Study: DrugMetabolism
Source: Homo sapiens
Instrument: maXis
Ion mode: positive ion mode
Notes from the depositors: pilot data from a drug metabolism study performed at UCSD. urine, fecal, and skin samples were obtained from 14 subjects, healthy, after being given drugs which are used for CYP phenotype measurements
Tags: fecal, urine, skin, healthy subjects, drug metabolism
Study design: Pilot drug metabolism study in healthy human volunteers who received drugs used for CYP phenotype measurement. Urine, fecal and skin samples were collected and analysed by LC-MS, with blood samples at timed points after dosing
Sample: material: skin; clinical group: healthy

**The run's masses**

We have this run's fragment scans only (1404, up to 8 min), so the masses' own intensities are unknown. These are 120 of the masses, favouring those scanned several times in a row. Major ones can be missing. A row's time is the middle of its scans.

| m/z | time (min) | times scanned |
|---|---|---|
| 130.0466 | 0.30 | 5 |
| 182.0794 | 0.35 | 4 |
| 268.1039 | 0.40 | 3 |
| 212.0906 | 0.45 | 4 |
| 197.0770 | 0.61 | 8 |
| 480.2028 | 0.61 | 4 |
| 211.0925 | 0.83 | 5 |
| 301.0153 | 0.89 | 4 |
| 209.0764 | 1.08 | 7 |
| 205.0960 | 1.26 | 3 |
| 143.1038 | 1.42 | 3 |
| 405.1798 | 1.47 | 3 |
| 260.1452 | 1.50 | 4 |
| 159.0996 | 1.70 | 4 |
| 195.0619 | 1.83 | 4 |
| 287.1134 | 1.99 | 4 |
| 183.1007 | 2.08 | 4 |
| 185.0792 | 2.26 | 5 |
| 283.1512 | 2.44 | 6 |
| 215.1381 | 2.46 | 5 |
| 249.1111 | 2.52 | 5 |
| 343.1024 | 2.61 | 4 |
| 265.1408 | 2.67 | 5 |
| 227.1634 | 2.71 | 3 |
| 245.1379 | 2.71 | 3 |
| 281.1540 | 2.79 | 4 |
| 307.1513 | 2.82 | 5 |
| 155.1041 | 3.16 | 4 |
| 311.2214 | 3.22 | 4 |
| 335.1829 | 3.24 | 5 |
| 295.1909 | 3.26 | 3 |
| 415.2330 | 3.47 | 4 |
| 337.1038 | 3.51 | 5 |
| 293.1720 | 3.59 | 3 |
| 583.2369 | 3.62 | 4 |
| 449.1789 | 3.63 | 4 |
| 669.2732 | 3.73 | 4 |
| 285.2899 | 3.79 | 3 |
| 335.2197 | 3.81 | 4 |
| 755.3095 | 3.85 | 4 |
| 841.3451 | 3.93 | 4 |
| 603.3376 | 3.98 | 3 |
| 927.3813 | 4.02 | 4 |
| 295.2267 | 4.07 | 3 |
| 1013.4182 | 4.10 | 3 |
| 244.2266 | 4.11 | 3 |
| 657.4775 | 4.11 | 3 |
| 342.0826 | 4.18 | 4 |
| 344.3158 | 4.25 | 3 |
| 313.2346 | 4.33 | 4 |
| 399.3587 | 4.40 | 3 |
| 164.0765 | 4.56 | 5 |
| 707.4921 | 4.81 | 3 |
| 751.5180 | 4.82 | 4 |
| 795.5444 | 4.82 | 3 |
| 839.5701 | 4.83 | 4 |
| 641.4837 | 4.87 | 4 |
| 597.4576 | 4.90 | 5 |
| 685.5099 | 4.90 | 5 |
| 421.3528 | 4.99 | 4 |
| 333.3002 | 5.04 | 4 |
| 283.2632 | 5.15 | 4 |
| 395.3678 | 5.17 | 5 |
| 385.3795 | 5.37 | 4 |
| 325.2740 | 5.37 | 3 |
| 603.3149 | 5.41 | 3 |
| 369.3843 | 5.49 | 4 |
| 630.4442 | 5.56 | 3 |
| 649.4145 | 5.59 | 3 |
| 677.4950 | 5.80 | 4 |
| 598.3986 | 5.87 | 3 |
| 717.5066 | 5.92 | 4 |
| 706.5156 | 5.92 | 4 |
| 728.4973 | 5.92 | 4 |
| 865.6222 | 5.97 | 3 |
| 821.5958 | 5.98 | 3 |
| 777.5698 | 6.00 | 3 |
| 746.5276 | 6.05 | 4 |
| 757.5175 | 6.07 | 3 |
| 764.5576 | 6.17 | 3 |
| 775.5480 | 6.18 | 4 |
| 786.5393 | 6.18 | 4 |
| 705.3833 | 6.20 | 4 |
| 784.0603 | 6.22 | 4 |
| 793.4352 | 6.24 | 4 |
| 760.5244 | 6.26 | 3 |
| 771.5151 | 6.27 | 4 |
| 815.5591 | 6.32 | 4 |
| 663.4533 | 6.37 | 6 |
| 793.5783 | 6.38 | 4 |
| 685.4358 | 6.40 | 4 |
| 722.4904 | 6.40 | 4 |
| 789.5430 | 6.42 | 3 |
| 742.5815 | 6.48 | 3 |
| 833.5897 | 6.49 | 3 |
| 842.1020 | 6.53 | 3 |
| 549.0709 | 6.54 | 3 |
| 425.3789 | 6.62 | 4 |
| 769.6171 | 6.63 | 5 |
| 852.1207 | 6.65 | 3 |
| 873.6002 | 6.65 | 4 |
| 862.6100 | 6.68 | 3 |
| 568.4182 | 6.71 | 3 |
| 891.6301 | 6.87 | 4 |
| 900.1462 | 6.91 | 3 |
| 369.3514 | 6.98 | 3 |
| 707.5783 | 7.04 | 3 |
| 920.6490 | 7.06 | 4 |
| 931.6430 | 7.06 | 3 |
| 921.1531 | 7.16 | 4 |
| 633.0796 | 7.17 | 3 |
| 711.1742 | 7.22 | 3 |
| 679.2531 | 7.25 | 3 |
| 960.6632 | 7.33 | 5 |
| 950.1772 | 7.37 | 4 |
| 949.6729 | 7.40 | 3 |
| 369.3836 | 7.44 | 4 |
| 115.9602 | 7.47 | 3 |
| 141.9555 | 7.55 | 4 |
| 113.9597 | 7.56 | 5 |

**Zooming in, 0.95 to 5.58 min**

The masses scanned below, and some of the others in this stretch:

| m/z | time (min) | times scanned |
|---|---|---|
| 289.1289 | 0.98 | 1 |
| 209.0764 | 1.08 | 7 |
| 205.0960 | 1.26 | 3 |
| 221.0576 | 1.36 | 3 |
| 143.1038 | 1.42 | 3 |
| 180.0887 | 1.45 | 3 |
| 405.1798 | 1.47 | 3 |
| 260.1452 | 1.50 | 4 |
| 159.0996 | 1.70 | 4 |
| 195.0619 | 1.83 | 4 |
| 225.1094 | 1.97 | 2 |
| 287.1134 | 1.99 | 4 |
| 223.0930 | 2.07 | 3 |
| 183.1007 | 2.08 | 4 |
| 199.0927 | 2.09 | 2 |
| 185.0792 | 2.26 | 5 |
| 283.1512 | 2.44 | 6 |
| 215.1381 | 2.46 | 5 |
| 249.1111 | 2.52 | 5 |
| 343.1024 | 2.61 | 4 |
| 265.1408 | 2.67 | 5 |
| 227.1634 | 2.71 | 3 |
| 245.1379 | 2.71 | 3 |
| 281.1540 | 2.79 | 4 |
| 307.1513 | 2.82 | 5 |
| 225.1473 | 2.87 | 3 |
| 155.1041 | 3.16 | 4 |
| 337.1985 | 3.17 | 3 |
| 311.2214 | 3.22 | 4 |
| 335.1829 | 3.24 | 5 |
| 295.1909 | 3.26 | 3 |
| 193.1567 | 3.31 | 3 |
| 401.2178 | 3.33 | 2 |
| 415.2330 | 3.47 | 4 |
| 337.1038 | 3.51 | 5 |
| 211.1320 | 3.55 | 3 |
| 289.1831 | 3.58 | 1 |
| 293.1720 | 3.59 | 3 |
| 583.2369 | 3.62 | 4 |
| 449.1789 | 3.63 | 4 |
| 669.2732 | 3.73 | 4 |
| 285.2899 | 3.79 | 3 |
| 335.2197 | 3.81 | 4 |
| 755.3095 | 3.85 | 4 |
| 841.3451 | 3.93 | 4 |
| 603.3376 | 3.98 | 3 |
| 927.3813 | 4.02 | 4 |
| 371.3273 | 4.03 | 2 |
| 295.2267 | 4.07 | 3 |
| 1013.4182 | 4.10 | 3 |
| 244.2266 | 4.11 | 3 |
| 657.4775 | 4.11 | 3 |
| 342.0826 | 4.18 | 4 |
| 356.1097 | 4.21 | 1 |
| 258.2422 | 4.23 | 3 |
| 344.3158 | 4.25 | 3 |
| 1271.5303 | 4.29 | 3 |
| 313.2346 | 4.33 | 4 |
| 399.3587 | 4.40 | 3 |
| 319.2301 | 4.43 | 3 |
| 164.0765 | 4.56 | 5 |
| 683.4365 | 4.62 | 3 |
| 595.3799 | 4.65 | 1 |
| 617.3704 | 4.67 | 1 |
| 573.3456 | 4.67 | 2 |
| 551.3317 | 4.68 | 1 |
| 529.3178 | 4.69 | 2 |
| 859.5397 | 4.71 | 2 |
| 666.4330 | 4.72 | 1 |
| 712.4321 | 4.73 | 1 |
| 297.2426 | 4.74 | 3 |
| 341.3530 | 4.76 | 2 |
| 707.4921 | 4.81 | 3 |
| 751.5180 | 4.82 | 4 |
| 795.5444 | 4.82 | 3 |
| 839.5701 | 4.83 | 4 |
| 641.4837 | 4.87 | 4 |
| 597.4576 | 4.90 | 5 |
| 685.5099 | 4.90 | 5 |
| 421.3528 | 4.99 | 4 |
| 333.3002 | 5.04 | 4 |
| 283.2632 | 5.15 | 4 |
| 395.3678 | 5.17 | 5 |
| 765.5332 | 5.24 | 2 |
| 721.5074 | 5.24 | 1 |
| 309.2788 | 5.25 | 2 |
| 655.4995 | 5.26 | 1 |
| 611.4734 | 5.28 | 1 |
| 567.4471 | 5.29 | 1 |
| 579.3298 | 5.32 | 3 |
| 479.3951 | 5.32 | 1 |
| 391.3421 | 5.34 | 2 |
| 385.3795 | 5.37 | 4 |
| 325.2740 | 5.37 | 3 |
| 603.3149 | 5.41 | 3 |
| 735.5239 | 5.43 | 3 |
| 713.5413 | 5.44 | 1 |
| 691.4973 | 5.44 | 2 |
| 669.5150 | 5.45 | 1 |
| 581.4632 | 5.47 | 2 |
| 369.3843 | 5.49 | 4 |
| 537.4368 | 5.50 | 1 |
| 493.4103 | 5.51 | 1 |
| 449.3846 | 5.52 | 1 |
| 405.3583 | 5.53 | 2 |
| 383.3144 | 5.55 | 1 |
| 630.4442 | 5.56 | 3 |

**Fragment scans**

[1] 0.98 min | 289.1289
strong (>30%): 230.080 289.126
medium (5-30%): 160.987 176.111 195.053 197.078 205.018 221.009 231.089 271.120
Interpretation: Candidate ion formulas, none certain: C14H17N4O3+, score 0.19; C12H22N2O4P+, score 0.14. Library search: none.

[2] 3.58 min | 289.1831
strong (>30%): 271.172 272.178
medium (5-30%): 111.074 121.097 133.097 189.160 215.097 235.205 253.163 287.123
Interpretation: Losses from the precursor: H2O to 271.172, 2 H2O to 253.163. Formula: undetermined. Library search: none.

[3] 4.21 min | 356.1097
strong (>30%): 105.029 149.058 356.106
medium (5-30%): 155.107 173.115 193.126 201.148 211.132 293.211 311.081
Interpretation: Candidate ion formulas, none certain: C15H19FN3O4S+, score 0.46. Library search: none.

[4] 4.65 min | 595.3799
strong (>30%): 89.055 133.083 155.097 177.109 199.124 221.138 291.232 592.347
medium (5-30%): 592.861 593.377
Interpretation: Ion formula probably C31H56NaO9+. This scan alone may not settle the call.

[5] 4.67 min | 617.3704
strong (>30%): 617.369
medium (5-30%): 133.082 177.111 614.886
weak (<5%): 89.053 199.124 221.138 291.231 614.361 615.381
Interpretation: Ion formula probably C28H57O14+. This scan alone may not settle the call.

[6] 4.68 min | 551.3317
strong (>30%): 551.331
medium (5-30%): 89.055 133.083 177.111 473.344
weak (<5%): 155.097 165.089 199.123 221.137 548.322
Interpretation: Formula: undetermined. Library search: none.

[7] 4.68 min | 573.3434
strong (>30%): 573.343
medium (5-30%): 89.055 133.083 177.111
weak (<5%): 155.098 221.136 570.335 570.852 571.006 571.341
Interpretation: Formula: undetermined. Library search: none.

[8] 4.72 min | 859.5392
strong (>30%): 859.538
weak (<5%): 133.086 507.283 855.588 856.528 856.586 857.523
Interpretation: Ion formula probably C43H80NaO15+. This scan alone may not settle the call.

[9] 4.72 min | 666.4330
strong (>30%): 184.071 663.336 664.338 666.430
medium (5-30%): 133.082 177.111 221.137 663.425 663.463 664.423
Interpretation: Tentatively the lipid PC 25:1;O2 (C33H64NO10P, [M+H]+).

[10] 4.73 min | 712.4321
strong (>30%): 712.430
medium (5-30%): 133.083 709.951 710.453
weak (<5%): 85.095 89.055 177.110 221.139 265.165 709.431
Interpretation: Formula: undetermined. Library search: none.

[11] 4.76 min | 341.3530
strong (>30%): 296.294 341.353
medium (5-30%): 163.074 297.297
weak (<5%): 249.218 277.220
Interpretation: C21H45N2O+; most likely C21H44N2O as [M+H]+. No structure assigned. This scan alone may not settle the call.
Possible structures for C21H44N2O [M+H]+ (probability): N-[3-(dimethylamino)propyl]hexadecanamide, CCCCCCCCCCCCCCCC(=O)NCCCN(C)C 40%; N-[2-(dimethylamino)ethyl]heptadecanamide, CCCCCCCCCCCCCCCCC(=O)NCCN(C)C 5%; none of these 55%
Peaks: 341.353: C21H45N2O+ (precursor); 296.294: C19H38NO+ (loss of C2H7N)

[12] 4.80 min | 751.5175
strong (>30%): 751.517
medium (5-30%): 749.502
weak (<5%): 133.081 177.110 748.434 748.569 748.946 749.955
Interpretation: Composition C37H76NaO13+; not identified further. Another ion of the same compound would help confirm this.

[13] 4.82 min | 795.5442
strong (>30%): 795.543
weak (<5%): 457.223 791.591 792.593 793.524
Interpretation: Ion formula probably C39H80NaO14+. Another ion of the same compound would help confirm this.

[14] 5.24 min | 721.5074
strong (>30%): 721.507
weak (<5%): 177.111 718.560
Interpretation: Composition C36H74NaO12+; not identified further. Another ion of the same compound would help confirm this.

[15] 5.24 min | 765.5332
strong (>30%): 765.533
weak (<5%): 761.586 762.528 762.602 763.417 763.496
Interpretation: Ion formula probably C42H79NaO8P+. Another ion of the same compound would help confirm this.

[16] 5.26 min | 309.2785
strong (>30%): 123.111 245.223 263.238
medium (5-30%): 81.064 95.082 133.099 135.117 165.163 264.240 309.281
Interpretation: Composition C20H37O2+; not identified further. This scan alone may not settle the call. Some main peaks are unassigned, so the spectrum may be mixed.

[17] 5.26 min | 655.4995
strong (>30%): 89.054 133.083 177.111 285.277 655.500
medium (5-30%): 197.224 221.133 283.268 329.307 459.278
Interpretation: C34H71O11+; most likely C34H70O11 as [M+H]+. No structure assigned.

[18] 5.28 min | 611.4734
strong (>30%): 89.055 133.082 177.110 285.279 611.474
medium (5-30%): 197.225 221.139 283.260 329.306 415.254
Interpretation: Composition C32H67O10+; not identified further.

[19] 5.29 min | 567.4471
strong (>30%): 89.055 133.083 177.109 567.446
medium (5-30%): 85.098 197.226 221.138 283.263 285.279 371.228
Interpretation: Composition C30H63O9+; not identified further. This scan alone may not settle the call.

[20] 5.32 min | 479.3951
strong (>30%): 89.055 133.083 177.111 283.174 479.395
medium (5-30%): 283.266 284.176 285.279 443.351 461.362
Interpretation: Ion formula probably C26H55O7+. This scan alone may not settle the call. Some main peaks are unassigned, so the spectrum may be mixed.

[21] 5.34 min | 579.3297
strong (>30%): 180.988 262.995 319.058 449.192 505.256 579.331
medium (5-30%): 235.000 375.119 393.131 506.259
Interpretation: Ion formula probably C28H52O10P+.
Peaks: 579.331: C28H52O10P+ (precursor); 505.256: C24H42O9P+ (loss of C4H10O); 449.192: C20H34O9P+ (loss of C8H18O); 393.131: C16H26O9P+ (loss of C12H26O); 180.988: C4H6O6P+

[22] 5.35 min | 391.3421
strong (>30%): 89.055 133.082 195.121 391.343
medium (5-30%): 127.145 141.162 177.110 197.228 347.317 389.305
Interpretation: Ion formula probably C22H47O5+. This scan alone may not settle the call.

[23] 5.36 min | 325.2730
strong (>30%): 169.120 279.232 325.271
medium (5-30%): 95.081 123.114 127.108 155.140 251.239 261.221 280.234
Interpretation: Tentatively the lipid FA 18:2;O ethyl ester (C20H36O3, [M+H]+).

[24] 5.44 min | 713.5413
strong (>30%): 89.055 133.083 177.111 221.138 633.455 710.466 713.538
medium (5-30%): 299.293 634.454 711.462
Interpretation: Ion formula probably C37H77O12+.

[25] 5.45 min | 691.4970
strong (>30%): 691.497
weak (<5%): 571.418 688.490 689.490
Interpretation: Ion formula probably C35H72NaO11+. Another ion of the same compound would help confirm this.

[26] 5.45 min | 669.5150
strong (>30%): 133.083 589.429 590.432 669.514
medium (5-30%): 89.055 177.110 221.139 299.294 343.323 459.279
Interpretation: C35H73O11+; most likely C35H72O11 as [M+H]+. No structure assigned. Class: Organooxygen compounds.
Possible structures for C35H72O11 [M+H]+ (probability): CCCCCCCCCCCCCCCOCCOCCOCCOCCOCCOCCOCCOCCOCCOCCO 49%; none of these 51%
Peaks: 669.514: C35H73O11+ (precursor); 589.429: C32H61O9+; 459.279: C20H43O11+; 299.294: C19H39O2+; 221.139: C10H21O5+; 177.110: C8H17O4+

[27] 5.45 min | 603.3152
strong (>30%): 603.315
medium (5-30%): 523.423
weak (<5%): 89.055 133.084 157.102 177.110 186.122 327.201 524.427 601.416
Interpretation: Ion formula probably C28H51NaO10P+. What was isolated is the M+2 isotope of that ion.

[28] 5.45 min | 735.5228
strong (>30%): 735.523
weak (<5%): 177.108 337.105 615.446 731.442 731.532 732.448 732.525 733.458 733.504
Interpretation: Ion formula probably C37H76NaO12+. Another ion of the same compound would help confirm this.

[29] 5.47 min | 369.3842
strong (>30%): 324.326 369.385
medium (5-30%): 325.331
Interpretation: Tentatively Stearamidopropyl dimethylamine, CCCCCCCCCCCCCCCCCC(=O)NCCCN(C)C or a related isomer (C23H48N2O, [M+H]+).
Possible structures for C23H48N2O [M+H]+ (probability): Stearamidopropyl dimethylamine, CCCCCCCCCCCCCCCCCC(=O)NCCCN(C)C 48%; none of these 52%
Peaks: 369.385: C23H49N2O+ (precursor); 324.326: C21H42NO+ (loss of C2H7N)

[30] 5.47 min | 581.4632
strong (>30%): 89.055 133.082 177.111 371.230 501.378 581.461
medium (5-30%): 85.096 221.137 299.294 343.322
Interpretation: C31H65O9+; most likely C31H64O9 as [M+H]+. No structure assigned.

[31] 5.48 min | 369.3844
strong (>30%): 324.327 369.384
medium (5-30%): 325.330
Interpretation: Tentatively Stearamidopropyl dimethylamine, CCCCCCCCCCCCCCCCCC(=O)NCCCN(C)C or a related isomer (C23H48N2O, [M+H]+). Class: Fatty Acyls.
Possible structures for C23H48N2O [M+H]+ (probability): Stearamidopropyl dimethylamine, CCCCCCCCCCCCCCCCCC(=O)NCCCN(C)C 48%; none of these 52%
Peaks: 369.384: C23H49N2O+ (precursor); 324.327: C21H42NO+ (loss of C2H7N)

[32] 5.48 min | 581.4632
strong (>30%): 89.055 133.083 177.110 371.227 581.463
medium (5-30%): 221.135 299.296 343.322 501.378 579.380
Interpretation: Ion formula probably C31H65O9+. This scan alone may not settle the call.

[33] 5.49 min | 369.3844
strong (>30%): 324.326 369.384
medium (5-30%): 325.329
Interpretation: Tentatively Stearamidopropyl dimethylamine, CCCCCCCCCCCCCCCCCC(=O)NCCCN(C)C or a related isomer (C23H48N2O, [M+H]+). Class: Fatty Acyls.
Possible structures for C23H48N2O [M+H]+ (probability): Stearamidopropyl dimethylamine, CCCCCCCCCCCCCCCCCC(=O)NCCCN(C)C 48%; none of these 52%
Peaks: 369.384: C23H49N2O+ (precursor); 324.326: C21H42NO+ (loss of C2H7N)

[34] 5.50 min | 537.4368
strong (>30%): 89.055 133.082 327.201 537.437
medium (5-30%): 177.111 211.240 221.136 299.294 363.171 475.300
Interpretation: C29H61O8+; most likely C29H60O8 as [M+H]+. No structure assigned. Some main peaks are unassigned, so the spectrum may be mixed.

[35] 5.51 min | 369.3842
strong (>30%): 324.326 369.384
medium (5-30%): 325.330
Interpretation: Tentatively Stearamidopropyl dimethylamine, CCCCCCCCCCCCCCCCCC(=O)NCCCN(C)C or a related isomer (C23H48N2O, [M+H]+). Class: Fatty Acyls.
Possible structures for C23H48N2O [M+H]+ (probability): Stearamidopropyl dimethylamine, CCCCCCCCCCCCCCCCCC(=O)NCCCN(C)C 48%; none of these 52%
Peaks: 369.384: C23H49N2O+ (precursor); 324.326: C21H42NO+ (loss of C2H7N)

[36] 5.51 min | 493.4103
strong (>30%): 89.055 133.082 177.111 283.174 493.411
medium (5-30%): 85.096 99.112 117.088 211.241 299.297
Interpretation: Ion formula probably C27H57O7+. This scan alone may not settle the call.

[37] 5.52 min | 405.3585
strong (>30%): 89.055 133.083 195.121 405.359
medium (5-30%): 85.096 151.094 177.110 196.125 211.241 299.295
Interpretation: Composition C23H49O5+; not identified further. This scan alone may not settle the call.

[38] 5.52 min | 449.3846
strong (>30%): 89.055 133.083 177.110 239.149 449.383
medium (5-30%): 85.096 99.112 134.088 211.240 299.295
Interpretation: Ion formula probably C25H53O6+. This scan alone may not settle the call.

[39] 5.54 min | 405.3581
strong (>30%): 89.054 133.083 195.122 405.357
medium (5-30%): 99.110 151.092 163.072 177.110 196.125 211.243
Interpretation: C23H49O5+; most likely C23H48O5 as [M+H]+. No structure assigned. Class: Organooxygen compounds. This scan alone may not settle the call.
Peaks: 405.357: C23H49O5+ (precursor); 211.243: C15H31+ (loss of C8H18O5); 195.122: C8H19O5+

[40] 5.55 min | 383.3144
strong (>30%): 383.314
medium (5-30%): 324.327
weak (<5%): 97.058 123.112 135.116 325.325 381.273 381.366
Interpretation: Composition C21H44NaO4+; not identified further. Another ion of the same compound would help confirm this.

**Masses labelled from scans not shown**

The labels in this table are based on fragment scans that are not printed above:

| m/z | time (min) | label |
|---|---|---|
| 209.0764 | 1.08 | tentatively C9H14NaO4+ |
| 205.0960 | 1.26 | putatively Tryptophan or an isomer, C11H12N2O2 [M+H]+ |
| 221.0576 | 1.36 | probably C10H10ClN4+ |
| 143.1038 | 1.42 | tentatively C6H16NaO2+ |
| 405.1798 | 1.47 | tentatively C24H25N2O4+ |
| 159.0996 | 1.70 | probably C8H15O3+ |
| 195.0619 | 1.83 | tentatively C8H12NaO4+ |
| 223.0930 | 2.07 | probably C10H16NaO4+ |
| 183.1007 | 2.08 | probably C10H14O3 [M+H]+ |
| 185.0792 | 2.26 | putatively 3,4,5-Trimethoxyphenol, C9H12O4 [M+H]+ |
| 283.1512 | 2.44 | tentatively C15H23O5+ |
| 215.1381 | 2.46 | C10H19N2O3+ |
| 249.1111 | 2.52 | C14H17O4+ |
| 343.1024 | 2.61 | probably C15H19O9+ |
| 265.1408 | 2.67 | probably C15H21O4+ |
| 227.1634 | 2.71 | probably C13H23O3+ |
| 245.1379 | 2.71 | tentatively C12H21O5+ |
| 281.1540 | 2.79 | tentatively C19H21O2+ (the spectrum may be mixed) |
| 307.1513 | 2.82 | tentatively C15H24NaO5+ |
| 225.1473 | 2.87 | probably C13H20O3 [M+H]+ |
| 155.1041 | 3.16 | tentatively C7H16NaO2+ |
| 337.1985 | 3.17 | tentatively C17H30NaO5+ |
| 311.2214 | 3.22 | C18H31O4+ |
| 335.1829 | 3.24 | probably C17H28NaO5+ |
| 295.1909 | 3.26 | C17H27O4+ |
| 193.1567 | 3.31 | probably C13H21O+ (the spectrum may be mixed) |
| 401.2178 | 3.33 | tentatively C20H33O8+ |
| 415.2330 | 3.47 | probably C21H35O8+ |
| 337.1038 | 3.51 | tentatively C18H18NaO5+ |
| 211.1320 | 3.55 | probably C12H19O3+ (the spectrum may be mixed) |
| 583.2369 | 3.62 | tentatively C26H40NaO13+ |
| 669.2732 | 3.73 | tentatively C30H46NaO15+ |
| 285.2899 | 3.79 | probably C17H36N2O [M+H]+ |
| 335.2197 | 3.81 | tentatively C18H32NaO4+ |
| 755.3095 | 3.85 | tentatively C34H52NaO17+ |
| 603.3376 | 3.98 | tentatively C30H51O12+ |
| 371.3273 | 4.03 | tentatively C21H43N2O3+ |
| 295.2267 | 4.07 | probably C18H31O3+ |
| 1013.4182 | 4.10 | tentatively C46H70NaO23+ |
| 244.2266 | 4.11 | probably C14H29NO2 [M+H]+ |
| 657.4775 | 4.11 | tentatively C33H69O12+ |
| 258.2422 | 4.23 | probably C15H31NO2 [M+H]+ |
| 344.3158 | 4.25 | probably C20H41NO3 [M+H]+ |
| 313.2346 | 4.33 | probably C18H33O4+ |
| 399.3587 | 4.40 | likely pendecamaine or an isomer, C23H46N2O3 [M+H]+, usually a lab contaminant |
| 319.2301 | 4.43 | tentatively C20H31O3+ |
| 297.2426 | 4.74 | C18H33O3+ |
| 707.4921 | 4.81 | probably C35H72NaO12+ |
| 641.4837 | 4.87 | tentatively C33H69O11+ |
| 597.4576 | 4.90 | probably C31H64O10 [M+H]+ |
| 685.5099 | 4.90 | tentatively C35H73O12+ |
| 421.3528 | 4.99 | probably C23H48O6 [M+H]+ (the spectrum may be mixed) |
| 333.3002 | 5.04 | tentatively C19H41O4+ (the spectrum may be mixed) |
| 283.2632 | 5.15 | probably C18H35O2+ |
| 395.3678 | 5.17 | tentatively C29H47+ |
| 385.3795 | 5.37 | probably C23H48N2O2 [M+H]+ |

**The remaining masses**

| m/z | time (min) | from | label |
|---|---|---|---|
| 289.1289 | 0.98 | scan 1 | no label |
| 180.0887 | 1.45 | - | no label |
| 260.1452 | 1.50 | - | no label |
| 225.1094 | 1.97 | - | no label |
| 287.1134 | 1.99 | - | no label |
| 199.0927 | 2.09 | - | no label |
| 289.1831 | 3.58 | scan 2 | no label |
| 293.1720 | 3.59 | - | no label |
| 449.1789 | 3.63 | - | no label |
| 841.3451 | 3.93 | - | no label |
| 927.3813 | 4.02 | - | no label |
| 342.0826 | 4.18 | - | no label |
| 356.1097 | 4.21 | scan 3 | no label |
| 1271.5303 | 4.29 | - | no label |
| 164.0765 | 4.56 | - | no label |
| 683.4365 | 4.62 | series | probably an ethoxylated polymer, one of a series with steps of C2H4O |
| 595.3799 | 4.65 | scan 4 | tentatively C31H56NaO9+, in a PEG-type series, so probably a contaminant |
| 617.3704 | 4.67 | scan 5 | tentatively C28H57O14+, in a PEG-type series, so probably a contaminant |
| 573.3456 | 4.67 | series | probably an ethoxylated polymer, one of a series with steps of C2H4O |
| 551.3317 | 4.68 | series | probably an ethoxylated polymer, one of a series with steps of C2H4O |
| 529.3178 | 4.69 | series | probably an ethoxylated polymer, one of a series with steps of C2H4O |
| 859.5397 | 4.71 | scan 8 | tentatively C43H80NaO15+, in a PEG-type series, so probably a contaminant |
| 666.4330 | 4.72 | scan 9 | tentatively PC 25:1;O2, C33H64NO10P [M+H]+ |
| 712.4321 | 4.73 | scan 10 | no label |
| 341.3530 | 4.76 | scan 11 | probably C21H44N2O [M+H]+ |
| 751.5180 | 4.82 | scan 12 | probably C37H76NaO13+ |
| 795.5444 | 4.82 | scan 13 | tentatively C39H80NaO14+ |
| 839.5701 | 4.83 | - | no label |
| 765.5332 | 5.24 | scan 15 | tentatively C42H79NaO8P+ |
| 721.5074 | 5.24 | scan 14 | probably C36H74NaO12+ |
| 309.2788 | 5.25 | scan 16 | probably C20H37O2+ (the spectrum may be mixed) |
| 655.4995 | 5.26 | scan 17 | probably C34H70O11 [M+H]+ |
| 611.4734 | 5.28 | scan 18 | probably C32H67O10+ |
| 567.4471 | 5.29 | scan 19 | probably C30H63O9+ |
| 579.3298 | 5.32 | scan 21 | tentatively C28H52O10P+ |
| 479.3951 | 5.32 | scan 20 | tentatively C26H55O7+ (the spectrum may be mixed) |
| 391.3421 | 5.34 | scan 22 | tentatively C22H47O5+ |
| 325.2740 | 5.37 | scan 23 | tentatively FA 18:2;O ethyl ester, C20H36O3 [M+H]+ |
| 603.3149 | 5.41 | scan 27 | perhaps an isotope peak of C28H51NaO10P+ |
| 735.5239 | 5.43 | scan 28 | tentatively C37H76NaO12+ |
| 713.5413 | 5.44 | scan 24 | tentatively C37H77O12+, in a PEG-type series, so probably a contaminant |
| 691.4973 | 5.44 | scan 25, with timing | probably [M+Na]+ of the molecule that gives 669.5150 (C35H72O11), in a PEG-type series, so probably a contaminant |
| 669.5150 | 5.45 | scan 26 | probably C35H72O11 [M+H]+, in a PEG-type series, so probably a contaminant |
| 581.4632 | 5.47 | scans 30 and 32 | probably C31H64O9 [M+H]+, in a PEG-type series, so probably a contaminant |
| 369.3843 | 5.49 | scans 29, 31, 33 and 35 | tentatively Stearamidopropyl dimethylamine or an isomer, C23H48N2O [M+H]+, usually a lab contaminant |
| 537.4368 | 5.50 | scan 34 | probably C29H60O8 [M+H]+ (the spectrum may be mixed), in a PEG-type series, so probably a contaminant |
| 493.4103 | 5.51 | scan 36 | tentatively C27H57O7+, in a PEG-type series, so probably a contaminant |
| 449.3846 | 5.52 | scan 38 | tentatively C25H53O6+, in a PEG-type series, so probably a contaminant |
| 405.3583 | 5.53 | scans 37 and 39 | probably C23H48O5 [M+H]+, in a PEG-type series, so probably a contaminant |
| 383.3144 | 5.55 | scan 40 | probably C21H44NaO4+ |
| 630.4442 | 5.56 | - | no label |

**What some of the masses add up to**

- At 5.45 min, 2 masses probably come from one molecule, C35H72O11, in a PEG-type series, so probably a contaminant: 669.5150 [M+H]+ and 691.4973 [M+Na]+.